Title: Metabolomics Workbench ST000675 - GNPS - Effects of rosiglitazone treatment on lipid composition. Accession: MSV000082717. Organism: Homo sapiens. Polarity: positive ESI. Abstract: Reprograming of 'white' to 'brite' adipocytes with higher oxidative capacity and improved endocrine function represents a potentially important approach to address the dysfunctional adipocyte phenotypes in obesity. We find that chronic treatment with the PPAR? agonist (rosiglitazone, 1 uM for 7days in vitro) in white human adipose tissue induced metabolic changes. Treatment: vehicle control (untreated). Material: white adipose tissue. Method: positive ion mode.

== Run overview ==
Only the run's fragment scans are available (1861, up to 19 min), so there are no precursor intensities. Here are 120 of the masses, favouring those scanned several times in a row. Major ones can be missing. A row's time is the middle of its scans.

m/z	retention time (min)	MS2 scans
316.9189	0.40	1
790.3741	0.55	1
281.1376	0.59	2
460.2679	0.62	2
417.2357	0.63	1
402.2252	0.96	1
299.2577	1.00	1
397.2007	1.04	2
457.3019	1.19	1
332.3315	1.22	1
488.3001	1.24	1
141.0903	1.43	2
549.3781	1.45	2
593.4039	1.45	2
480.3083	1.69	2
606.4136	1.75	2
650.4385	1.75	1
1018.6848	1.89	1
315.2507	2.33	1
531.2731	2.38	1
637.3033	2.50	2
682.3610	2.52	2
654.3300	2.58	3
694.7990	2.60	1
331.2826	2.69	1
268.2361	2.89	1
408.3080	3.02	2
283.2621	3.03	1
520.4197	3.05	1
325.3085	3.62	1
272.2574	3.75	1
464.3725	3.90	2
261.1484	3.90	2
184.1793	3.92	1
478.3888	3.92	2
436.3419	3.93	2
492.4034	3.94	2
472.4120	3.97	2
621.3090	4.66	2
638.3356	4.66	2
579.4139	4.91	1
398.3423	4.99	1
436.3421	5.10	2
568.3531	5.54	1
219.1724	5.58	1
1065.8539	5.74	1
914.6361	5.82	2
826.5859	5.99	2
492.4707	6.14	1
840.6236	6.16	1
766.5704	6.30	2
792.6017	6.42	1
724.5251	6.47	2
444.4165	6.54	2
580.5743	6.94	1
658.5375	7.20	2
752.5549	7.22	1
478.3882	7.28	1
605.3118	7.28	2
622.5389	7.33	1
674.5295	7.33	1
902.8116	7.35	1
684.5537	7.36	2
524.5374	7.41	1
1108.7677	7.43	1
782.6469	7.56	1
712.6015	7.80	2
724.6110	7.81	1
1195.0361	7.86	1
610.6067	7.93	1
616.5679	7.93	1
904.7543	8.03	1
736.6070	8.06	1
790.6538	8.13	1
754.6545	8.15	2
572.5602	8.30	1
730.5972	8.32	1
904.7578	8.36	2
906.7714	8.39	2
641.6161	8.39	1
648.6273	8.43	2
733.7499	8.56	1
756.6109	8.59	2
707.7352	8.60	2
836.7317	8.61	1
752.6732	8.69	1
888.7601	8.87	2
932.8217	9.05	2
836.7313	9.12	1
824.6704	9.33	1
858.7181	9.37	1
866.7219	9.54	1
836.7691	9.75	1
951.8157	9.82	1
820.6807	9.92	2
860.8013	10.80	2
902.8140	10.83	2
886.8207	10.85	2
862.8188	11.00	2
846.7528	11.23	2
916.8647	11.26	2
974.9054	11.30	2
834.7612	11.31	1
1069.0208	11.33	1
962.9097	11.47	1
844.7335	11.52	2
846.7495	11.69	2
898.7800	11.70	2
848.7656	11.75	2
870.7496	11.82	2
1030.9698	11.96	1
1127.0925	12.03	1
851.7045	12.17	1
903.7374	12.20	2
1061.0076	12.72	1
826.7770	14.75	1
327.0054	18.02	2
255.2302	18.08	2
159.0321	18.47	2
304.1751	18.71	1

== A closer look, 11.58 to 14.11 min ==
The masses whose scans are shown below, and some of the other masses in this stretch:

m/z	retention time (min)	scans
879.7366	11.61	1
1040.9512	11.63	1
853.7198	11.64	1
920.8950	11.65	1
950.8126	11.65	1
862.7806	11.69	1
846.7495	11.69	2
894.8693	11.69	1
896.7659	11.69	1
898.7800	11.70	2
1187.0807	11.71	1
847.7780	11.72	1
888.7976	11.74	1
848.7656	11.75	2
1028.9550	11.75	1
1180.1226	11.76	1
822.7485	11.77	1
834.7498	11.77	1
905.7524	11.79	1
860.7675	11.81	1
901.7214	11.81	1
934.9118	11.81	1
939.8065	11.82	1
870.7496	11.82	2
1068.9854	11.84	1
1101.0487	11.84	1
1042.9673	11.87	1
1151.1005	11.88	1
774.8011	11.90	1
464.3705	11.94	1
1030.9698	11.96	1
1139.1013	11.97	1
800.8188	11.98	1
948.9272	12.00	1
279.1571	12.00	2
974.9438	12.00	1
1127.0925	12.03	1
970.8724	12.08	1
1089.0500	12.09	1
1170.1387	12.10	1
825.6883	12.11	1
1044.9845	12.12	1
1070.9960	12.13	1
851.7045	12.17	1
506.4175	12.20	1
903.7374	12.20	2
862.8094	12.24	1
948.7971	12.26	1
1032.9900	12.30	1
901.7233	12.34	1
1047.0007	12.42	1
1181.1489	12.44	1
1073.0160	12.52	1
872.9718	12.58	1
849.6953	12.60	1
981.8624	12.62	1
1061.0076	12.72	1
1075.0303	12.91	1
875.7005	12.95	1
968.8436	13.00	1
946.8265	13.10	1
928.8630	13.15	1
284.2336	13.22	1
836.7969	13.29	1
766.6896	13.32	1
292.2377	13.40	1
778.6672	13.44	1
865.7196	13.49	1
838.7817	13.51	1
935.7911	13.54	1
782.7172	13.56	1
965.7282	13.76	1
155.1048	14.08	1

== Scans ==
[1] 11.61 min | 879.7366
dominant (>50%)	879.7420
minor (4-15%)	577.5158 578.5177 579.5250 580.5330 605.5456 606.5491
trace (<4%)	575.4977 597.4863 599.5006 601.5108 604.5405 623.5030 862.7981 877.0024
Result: Best ion formula, uncertain: C55H100NaO6+. This spectrum alone may not be enough to confirm it.

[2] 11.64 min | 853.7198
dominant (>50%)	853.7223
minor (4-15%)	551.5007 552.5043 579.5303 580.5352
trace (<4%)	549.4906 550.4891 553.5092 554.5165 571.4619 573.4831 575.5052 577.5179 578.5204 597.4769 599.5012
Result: Composition C53H98NaO6+; not identified further. This ion alone may not settle the call.

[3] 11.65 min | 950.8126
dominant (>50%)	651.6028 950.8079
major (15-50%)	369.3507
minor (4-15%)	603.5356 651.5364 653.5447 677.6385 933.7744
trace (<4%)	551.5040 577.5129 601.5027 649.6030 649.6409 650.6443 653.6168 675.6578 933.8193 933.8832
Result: Ion C61H108NO6+, likely [M+NH4]+ of C61H104O6; structure open.
Peaks:
369.3507 C27H45+
603.5356 C39H71O4+
651.5364 C43H71O4+
651.6028 C45H79O2+
653.5447 C43H73O4+
677.6385 C44H85O4+
950.8079 C61H108NO6+ precursor

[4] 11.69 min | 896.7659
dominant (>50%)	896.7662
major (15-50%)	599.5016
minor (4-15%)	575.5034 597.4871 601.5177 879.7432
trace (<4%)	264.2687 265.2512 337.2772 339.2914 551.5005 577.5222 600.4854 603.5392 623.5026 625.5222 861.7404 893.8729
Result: Lipid: TG 54:6 (C57H98O6, [M+NH4]+).
Peaks:
575.5034 C37H67O4+
597.4871 C39H65O4+
599.5016 C39H67O4+
601.5177 C39H69O4+
623.5026 C41H67O4+
625.5222 C41H69O4+
879.7432 C57H99O6+
896.7662 C57H102NO6+ precursor

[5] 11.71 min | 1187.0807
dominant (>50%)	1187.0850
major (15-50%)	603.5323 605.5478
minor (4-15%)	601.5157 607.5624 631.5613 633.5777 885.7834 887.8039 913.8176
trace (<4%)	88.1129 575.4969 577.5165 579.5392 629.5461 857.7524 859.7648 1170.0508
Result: Best ion formula, uncertain: C75H144NO8+.

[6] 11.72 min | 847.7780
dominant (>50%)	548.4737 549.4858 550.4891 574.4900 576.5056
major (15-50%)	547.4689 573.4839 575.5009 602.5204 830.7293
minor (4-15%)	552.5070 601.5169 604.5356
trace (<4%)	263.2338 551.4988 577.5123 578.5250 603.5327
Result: Best ion formula, uncertain: C54H103O6+.

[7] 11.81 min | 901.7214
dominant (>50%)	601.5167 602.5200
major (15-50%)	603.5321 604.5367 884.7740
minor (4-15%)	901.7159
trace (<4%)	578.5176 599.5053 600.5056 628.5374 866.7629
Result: Best ion formula, uncertain: C57H98NaO6+.

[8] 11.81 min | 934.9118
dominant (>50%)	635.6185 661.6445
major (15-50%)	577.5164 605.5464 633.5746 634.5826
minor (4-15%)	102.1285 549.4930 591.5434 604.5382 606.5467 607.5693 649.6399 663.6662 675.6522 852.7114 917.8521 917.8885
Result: Best ion formula, uncertain: C60H120NO5+.
Peaks:
607.5693 C39H75O4+
661.6445 C44H85O3+
663.6662 C44H87O3+
917.8885 C60H117O5+

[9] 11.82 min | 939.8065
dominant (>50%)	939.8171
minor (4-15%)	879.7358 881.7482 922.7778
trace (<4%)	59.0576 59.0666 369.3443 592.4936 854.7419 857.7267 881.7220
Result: Best ion formula, uncertain: C59H107N2O6+. This ion alone may not settle the call.
Peaks:
369.3443 C22H45N2O2+
592.4936 C36H66NO5+
854.7419 C58H96NO3+
879.7358 C57H99O6+
881.7482 C56H99NO6+•
922.7778 C59H104NO6+
939.8171 C59H107N2O6+ precursor

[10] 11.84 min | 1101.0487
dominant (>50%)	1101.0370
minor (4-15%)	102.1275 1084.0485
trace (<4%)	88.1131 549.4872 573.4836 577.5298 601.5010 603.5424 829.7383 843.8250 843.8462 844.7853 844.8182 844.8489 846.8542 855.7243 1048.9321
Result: Best ion formula, uncertain: C71H138NO6+. Likely class: Glycerolipids.
Peaks:
843.8462 C57H111O3+
844.7853 C55H104O5+•
844.8489 C56H110NO3+
1084.0485 C71H137NO5+•

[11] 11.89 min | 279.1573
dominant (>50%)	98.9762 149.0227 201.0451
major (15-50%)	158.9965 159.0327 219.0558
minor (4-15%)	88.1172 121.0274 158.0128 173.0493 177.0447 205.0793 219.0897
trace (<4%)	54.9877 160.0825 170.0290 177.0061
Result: Reads as calcium adduct ion (CaC10H27N2O4+).

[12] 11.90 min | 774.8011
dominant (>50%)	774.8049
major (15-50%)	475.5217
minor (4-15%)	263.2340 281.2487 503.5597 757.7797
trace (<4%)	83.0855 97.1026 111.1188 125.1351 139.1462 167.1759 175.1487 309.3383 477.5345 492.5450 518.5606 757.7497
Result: Mass differences fit NH3 to 757.7797. By mass alone: 83.0855 C6H11+. No confident formula. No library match.

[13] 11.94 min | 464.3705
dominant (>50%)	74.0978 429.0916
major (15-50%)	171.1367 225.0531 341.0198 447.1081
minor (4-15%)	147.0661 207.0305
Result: Reads as siloxane background ion.

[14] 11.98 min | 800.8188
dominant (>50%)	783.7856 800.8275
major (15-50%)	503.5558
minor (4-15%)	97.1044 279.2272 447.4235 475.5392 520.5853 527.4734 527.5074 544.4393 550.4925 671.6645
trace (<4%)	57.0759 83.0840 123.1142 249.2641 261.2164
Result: Best ion formula, uncertain: C54H106NO2+. A better scan would help confirm this.

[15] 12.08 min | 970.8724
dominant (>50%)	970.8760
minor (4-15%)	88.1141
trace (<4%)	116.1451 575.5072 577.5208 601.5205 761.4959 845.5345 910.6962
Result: Best ion formula, uncertain: C62H116NO6+. A better scan would help confirm this.

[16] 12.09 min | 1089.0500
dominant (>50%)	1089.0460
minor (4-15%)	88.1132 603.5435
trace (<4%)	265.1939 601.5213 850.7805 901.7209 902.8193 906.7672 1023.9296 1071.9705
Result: Best ion formula, uncertain: C70H138NO6+.
Peaks:
265.1939 C20H25+
850.7805 C53H104NO6+
1089.0460 C70H138NO6+ precursor

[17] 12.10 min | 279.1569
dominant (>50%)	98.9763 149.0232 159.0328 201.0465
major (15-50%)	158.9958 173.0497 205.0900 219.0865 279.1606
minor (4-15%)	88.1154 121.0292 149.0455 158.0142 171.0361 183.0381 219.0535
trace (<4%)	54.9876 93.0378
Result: Reads as calcium adduct ion (CaC10H27N2O4+).

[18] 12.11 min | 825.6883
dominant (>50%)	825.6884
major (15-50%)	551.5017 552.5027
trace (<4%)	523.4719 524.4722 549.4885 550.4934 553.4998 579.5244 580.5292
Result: Best ion formula, uncertain: C53H93O6+. A better scan would help confirm this.

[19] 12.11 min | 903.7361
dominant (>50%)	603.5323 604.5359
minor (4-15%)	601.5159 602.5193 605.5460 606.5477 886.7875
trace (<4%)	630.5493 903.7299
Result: Best ion formula, uncertain: C57H100NaO6+.

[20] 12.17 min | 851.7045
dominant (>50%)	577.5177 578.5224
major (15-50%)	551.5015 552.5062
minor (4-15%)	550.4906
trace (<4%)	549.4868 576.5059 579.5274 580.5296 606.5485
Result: Best ion formula, uncertain: C53H96NaO6+.

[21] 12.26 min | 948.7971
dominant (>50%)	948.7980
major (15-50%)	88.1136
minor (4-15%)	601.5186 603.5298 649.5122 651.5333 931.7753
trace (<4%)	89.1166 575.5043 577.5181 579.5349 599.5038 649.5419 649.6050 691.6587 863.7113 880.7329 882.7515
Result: Composition C61H106NO6+; not identified further.
Peaks:
575.5043 C37H67O4+
577.5181 C37H69O4+
579.5349 C37H71O4+
599.5038 C39H67O4+
601.5186 C39H69O4+
603.5298 C39H71O4+
649.5419 C40H73O6+
651.5333 C43H71O4+
691.6587 C45H87O4+
863.7113 C56H95O6+
880.7329 C56H98NO6+
882.7515 C56H100NO6+
931.7753 C61H103O6+
948.7980 C61H106NO6+ precursor

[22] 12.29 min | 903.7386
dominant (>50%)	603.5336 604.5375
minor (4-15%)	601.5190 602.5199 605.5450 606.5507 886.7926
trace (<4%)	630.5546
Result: Best ion formula, uncertain: C57H100NaO6+.

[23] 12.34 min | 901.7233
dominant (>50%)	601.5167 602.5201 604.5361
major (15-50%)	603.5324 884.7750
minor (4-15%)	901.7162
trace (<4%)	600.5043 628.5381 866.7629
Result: Best ion formula, uncertain: C57H98NaO6+.

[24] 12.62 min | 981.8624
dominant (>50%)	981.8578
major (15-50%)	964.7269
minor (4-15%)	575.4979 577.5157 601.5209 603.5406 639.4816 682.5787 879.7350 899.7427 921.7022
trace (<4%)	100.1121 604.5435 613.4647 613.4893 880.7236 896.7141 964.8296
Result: By mass alone: 100.1121 C6H14N+. No confident formula. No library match.

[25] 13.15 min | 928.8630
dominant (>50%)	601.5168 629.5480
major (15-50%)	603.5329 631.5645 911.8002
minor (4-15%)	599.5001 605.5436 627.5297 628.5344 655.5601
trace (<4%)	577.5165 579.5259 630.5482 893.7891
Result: No confident formula. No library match. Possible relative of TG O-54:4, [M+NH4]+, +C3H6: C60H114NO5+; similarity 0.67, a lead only.

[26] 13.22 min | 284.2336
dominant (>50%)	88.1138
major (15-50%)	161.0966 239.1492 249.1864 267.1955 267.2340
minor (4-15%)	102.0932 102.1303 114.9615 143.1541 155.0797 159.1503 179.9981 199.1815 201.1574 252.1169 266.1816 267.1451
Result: By mass alone: 143.1541 C8H19N2+. No confident formula. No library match.

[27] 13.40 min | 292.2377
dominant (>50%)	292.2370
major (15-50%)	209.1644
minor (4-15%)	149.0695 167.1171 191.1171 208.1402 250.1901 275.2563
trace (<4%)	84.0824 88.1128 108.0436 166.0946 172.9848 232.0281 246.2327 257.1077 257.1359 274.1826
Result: Best ion formula, uncertain: C17H30N3O+.
Peaks:
88.1128 C5H14N+
108.0436 C6H6NO+
149.0695 C8H9N2O+
167.1171 C9H15N2O+
191.1171 C11H15N2O+
209.1644 C12H21N2O+
250.1901 C14H24N3O+
292.2370 C17H30N3O+ precursor

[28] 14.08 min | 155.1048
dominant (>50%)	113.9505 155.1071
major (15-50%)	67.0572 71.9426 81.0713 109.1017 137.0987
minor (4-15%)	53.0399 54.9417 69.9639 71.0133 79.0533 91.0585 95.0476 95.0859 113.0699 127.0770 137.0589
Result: No confident formula. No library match.

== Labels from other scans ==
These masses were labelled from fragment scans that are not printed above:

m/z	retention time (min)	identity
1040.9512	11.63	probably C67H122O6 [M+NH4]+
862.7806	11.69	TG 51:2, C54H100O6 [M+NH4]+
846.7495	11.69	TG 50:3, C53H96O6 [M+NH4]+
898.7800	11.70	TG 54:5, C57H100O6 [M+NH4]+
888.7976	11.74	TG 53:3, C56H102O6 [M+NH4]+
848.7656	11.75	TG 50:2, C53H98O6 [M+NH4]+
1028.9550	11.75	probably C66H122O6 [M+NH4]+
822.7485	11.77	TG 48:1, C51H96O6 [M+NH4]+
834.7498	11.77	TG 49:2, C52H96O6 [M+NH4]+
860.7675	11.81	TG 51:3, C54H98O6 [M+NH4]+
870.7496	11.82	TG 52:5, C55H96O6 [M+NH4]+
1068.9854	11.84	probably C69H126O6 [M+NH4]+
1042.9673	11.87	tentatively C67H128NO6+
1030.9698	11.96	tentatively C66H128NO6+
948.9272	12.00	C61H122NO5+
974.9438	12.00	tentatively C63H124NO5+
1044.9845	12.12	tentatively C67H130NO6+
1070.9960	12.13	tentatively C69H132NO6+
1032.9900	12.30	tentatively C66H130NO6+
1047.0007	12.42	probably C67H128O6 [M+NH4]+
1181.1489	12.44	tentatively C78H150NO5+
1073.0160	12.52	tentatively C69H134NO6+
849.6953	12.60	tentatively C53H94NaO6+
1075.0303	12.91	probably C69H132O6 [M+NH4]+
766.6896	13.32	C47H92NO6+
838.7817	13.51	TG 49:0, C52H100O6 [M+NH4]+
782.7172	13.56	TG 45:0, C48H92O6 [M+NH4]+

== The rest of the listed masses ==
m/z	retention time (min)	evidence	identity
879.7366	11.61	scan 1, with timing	tentatively C55H100NaO6+, though it may just be [M+H]+ of the molecule that gives 896.7659 (TG 54:6)
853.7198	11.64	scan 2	probably C53H98NaO6+
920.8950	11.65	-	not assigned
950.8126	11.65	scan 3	probably C61H104O6 [M+NH4]+
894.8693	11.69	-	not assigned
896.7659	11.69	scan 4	TG 54:6, C57H98O6 [M+NH4]+
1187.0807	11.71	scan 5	tentatively C75H144NO8+
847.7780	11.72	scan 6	tentatively C54H103O6+
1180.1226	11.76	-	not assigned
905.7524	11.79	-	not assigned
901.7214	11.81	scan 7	tentatively C57H98NaO6+
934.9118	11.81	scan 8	tentatively C60H120NO5+
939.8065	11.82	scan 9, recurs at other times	tentatively C59H107N2O6+ (perhaps background, or a peak's tail)
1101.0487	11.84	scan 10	tentatively C71H138NO6+
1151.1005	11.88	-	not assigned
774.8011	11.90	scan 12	not assigned
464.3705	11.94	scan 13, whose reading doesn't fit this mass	not assigned
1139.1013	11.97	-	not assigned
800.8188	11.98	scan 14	tentatively C54H106NO2+
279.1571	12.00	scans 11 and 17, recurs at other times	probably a calcium adduct ion (perhaps background, or a peak's tail)
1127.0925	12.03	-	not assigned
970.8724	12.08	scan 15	tentatively C62H116NO6+
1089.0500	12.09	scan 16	tentatively C70H138NO6+
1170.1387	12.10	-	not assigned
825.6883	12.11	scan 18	tentatively C53H93O6+
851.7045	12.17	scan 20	tentatively C53H96NaO6+
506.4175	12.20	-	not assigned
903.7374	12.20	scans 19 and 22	tentatively C57H100NaO6+
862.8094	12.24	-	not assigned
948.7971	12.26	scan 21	C61H106NO6+
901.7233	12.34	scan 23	tentatively C57H98NaO6+
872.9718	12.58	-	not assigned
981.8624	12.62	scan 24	not assigned
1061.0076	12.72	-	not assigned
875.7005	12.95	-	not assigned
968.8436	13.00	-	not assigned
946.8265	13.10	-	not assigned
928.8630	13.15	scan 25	not assigned
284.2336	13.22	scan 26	not assigned
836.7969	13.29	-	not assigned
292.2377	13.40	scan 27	tentatively C17H30N3O+
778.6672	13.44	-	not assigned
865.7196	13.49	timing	probably [M+2Na-H]+ of the molecule that gives 838.7817 (TG 49:0)
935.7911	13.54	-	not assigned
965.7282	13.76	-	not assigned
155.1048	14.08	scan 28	not assigned

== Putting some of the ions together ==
- At 13.51 min, 2 masses probably come from one molecule, TG 49:0 (C52H100O6): 838.7817 [M+NH4]+ and 865.7196 [M+2Na-H]+.